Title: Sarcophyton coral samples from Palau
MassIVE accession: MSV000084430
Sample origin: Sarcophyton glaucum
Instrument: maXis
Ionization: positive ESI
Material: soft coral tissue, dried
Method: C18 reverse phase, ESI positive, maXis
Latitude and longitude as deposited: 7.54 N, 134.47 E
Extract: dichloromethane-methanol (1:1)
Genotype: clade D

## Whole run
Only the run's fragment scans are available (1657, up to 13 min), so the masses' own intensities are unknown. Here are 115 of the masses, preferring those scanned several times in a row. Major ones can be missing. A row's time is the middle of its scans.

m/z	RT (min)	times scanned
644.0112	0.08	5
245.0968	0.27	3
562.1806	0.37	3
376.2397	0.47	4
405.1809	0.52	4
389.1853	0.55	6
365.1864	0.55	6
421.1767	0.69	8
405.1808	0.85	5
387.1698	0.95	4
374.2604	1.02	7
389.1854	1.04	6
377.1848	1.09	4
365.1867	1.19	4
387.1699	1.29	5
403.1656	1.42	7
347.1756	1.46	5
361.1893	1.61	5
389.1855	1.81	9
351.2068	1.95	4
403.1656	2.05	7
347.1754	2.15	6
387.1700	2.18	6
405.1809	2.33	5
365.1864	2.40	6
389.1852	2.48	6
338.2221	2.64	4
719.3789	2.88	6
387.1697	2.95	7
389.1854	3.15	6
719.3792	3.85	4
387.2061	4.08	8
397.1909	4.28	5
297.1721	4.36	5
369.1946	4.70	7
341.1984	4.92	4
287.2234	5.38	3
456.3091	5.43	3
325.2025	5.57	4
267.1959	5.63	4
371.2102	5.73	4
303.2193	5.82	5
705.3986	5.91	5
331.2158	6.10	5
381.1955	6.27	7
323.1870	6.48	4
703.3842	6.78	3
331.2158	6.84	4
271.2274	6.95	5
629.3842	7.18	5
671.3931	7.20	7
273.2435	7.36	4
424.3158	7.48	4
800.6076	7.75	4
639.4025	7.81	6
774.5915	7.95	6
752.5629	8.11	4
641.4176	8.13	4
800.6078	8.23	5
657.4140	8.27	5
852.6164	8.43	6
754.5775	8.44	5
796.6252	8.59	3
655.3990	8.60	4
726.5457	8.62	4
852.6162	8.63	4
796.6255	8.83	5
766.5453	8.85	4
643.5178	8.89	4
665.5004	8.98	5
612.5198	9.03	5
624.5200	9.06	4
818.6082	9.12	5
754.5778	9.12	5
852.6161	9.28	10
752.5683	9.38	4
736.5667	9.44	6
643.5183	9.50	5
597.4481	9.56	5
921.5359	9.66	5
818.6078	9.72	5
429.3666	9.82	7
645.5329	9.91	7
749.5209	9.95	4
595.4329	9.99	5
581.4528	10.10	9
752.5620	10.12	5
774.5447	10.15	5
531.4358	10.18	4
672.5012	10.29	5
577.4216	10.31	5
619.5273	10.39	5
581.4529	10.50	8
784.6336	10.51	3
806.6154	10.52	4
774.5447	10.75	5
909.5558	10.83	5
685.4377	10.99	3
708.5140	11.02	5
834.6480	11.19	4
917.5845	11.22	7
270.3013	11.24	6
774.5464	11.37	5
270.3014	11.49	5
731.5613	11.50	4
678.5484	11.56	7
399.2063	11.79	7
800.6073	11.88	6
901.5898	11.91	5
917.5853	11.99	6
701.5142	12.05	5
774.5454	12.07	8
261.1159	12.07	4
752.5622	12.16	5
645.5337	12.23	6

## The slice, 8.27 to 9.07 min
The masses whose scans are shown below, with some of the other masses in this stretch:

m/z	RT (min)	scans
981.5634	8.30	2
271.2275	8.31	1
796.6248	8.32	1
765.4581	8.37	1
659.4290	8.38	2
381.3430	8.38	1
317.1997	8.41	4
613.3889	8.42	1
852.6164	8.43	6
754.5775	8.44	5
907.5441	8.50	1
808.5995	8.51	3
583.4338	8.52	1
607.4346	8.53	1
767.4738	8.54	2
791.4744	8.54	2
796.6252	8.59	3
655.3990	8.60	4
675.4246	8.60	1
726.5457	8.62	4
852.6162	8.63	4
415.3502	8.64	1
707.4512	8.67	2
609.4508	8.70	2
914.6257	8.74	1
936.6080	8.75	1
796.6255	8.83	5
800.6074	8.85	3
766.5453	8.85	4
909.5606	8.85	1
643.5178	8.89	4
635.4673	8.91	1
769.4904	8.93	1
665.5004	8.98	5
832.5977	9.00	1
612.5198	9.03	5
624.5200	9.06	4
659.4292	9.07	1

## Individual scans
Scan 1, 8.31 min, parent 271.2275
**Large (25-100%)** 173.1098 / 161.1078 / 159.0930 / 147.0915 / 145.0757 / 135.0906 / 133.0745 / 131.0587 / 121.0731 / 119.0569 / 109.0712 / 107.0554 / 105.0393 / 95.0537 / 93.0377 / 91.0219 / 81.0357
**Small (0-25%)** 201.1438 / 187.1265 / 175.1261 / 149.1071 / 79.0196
No annotation.

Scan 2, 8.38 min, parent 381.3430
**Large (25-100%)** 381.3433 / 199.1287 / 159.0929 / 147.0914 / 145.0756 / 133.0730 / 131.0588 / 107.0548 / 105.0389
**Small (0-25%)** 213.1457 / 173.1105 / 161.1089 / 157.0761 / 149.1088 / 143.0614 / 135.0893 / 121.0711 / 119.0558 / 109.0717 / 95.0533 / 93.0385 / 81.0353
Unknown.

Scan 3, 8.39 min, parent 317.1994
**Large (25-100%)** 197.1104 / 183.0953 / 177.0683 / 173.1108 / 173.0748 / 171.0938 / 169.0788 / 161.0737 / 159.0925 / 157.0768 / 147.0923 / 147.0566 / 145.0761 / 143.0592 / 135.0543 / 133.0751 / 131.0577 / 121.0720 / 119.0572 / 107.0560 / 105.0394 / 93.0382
No annotation.

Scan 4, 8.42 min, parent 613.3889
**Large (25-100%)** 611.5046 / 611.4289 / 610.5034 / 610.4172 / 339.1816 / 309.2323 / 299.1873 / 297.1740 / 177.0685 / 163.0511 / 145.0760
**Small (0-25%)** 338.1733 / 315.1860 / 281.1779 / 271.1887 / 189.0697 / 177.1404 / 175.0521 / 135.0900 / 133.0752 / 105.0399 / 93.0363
No confident match or formula.

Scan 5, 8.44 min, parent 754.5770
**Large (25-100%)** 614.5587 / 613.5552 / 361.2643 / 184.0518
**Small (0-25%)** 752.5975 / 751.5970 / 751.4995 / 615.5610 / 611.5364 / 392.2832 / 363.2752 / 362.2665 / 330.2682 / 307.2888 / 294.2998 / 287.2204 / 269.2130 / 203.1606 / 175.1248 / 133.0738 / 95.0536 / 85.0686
Tentative composition C43H81NO7P+. Confidence 0.52.
Peak assignments:
- 613.5552 C41H73O3+

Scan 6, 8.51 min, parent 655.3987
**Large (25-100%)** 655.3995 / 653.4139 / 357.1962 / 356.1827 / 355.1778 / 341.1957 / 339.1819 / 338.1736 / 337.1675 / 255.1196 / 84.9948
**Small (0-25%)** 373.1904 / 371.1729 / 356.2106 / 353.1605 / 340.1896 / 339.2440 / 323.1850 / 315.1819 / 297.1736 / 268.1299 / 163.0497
Tentative composition C40H56NaO6+. This spectrum alone may not be enough to confirm it.

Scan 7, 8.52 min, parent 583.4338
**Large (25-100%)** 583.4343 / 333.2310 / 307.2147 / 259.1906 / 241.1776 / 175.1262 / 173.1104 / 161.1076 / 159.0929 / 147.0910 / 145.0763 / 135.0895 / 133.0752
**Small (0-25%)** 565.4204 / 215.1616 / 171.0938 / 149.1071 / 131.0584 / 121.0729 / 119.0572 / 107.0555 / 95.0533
Small ions: 161.1076 C10H13N2+, 149.1071 C9H13N2+.

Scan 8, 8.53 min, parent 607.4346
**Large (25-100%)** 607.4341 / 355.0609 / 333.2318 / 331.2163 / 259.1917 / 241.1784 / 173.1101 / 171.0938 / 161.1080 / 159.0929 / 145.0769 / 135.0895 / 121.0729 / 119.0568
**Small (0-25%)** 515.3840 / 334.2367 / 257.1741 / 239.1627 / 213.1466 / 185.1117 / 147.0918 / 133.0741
No confident match or formula.

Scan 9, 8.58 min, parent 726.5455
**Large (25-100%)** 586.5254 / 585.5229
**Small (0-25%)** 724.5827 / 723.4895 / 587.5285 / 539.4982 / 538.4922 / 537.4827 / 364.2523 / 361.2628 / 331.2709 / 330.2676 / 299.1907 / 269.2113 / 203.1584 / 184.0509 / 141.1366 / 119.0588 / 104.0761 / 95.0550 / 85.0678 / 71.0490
Tentative composition C41H77NO7P+. Confidence 0.72. Likely class: Glycerophospholipids. A better scan would help confirm this.
Peak assignments:
- 585.5229 C39H69O3+
- 184.0509 C12H8O2+•

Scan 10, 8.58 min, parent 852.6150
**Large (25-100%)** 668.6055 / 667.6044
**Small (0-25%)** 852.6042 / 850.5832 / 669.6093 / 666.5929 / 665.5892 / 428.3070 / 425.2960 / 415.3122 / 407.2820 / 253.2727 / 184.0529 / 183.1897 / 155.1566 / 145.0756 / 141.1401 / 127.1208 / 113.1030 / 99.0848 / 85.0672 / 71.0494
Tentative composition C48H87NO9P+. Confidence 0.52.
Peak assignments:
- 852.6042 C48H87NO9P+ precursor
- 667.6044 C45H79O3+
- 665.5892 C45H77O3+
- 71.0494 C4H7O+

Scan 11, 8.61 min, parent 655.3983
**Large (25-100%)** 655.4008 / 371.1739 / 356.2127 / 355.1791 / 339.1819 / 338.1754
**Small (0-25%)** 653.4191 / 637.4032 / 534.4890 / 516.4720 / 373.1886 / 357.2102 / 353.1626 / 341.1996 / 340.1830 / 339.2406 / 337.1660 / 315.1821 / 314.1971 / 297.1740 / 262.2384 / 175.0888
Tentative composition C40H56NaO6+. This spectrum alone may not be enough to confirm it.

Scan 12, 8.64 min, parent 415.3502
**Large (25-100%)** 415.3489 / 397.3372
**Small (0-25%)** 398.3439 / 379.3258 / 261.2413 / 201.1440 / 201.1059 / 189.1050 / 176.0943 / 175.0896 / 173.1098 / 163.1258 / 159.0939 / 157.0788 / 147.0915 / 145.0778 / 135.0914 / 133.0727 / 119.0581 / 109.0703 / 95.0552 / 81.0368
Small ions: 135.0914 C8H11N2+.

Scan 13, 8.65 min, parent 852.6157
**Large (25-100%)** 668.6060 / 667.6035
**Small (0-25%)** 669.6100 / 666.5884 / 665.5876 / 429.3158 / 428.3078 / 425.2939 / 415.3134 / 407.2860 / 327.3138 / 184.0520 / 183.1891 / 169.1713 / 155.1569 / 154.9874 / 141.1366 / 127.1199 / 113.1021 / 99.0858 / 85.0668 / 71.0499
Tentative composition C48H87NO9P+. Confidence 0.52.
Peak assignments:
- 667.6035 C45H79O3+
- 665.5876 C45H77O3+

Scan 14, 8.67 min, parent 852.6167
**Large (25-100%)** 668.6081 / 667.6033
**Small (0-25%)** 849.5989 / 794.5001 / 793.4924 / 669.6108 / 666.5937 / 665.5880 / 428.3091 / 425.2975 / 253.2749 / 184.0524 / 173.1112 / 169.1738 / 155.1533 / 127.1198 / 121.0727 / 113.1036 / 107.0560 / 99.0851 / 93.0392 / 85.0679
Tentative composition C48H87NO9P+. Confidence 0.52.
Peak assignments:
- 668.6081 C41H83NO3P+
- 667.6033 C45H79O3+
- 666.5937 C41H81NO3P+
- 665.5880 C45H77O3+

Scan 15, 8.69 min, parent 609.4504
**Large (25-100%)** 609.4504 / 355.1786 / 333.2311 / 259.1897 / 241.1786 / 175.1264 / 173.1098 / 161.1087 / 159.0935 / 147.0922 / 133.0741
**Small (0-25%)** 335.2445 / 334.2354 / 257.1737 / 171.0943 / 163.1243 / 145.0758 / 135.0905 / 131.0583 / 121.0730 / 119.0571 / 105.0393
Not annotated.

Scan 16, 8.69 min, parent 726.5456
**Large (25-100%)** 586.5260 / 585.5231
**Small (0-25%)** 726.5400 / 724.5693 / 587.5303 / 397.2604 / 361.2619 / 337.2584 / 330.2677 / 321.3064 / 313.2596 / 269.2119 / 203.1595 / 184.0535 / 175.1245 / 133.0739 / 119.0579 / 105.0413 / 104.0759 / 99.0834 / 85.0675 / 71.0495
Tentative composition C41H77NO7P+. A better scan would help confirm this. Confidence 0.69.
Peak assignments:
- 726.5400 C41H77NO7P+ precursor
- 585.5231 C39H69O3+
- 71.0495 C4H7O+

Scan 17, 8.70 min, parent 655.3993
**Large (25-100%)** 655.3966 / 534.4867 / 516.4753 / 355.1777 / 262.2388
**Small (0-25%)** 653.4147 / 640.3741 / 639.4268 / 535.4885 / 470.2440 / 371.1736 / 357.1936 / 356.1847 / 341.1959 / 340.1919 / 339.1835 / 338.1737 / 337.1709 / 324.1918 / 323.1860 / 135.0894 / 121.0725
Tentative composition C40H56NaO6+. This spectrum alone may not be enough to confirm it. Some main peaks are unassigned, so the spectrum may be mixed.

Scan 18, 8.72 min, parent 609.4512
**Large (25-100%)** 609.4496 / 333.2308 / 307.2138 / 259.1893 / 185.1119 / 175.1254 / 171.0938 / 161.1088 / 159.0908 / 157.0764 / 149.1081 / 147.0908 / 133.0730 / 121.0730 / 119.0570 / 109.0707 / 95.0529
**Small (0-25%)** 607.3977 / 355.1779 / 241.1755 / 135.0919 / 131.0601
Small ions: 135.0919 C8H11N2+.

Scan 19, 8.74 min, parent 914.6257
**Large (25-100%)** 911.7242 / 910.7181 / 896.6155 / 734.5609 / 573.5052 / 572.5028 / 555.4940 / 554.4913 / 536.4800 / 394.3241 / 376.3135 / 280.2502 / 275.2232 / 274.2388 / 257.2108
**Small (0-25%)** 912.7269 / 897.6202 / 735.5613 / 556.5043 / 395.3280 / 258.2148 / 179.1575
Neutral losses: H2O to 896.6155, C6H12O6 to 734.5609.

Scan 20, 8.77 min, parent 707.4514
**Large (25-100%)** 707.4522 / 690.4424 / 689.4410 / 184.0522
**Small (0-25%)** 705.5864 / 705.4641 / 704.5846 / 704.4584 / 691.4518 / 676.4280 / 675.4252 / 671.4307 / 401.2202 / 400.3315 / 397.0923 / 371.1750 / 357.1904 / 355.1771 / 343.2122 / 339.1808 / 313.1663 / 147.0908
C41H64NaO8+; most likely C41H64O8 as [M+Na]+. No structure assigned. A better scan would help confirm this. Confidence 0.72.
Peak assignments:
- 707.4522 C41H64NaO8+ precursor
- 689.4410 C41H62NaO7+ loss of H2O
- 675.4252 C40H60NaO7+ loss of CH4O
- 357.1904 C18H29O7+
- 343.2122 C18H31O6+
- 339.1808 C18H27O6+
- 184.0522 C12H8O2+•

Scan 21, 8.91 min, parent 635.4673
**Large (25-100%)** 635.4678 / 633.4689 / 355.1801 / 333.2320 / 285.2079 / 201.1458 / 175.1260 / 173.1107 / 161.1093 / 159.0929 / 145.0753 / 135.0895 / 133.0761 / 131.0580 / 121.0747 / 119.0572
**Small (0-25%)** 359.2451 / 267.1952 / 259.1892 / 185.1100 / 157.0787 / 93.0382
No annotation.

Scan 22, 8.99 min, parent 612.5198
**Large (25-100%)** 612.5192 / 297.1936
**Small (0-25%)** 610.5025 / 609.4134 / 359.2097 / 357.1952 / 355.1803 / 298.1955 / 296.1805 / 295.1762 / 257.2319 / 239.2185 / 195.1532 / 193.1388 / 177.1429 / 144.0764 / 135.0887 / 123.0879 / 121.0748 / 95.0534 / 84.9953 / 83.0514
Small ions: 144.0764 C5H10N3O2+.

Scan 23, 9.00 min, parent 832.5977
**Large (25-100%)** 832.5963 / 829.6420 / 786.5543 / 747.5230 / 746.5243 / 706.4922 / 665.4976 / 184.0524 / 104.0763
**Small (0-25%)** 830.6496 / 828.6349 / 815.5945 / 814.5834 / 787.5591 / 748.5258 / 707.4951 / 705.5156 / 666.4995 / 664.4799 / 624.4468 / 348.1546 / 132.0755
Neutral losses: H2O to 814.5834, C2H6O to 786.5543.

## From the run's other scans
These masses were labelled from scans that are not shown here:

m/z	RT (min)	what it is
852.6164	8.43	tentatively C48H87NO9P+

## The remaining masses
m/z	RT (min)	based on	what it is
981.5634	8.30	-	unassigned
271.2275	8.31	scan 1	unassigned
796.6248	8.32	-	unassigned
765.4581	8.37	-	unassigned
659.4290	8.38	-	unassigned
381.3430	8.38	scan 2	unassigned
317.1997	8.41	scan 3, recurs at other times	unassigned (perhaps background, or a peak's tail)
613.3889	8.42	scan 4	unassigned
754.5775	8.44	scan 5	tentatively C43H81NO7P+
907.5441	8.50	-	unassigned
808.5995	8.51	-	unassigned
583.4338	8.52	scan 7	unassigned
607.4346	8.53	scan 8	unassigned
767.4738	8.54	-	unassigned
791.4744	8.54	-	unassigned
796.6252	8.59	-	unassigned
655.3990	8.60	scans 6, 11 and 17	tentatively C40H56NaO6+
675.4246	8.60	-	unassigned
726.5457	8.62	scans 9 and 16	tentatively C41H77NO7P+
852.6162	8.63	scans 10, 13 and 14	tentatively C48H87NO9P+
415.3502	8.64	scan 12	unassigned
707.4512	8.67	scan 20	probably C41H64O8 [M+Na]+
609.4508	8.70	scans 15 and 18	unassigned
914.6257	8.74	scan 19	unassigned
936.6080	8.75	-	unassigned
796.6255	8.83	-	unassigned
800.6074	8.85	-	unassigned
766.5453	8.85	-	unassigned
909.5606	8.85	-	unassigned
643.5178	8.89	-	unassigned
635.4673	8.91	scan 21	unassigned
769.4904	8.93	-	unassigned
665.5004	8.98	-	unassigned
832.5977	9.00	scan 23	unassigned
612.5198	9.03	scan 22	unassigned
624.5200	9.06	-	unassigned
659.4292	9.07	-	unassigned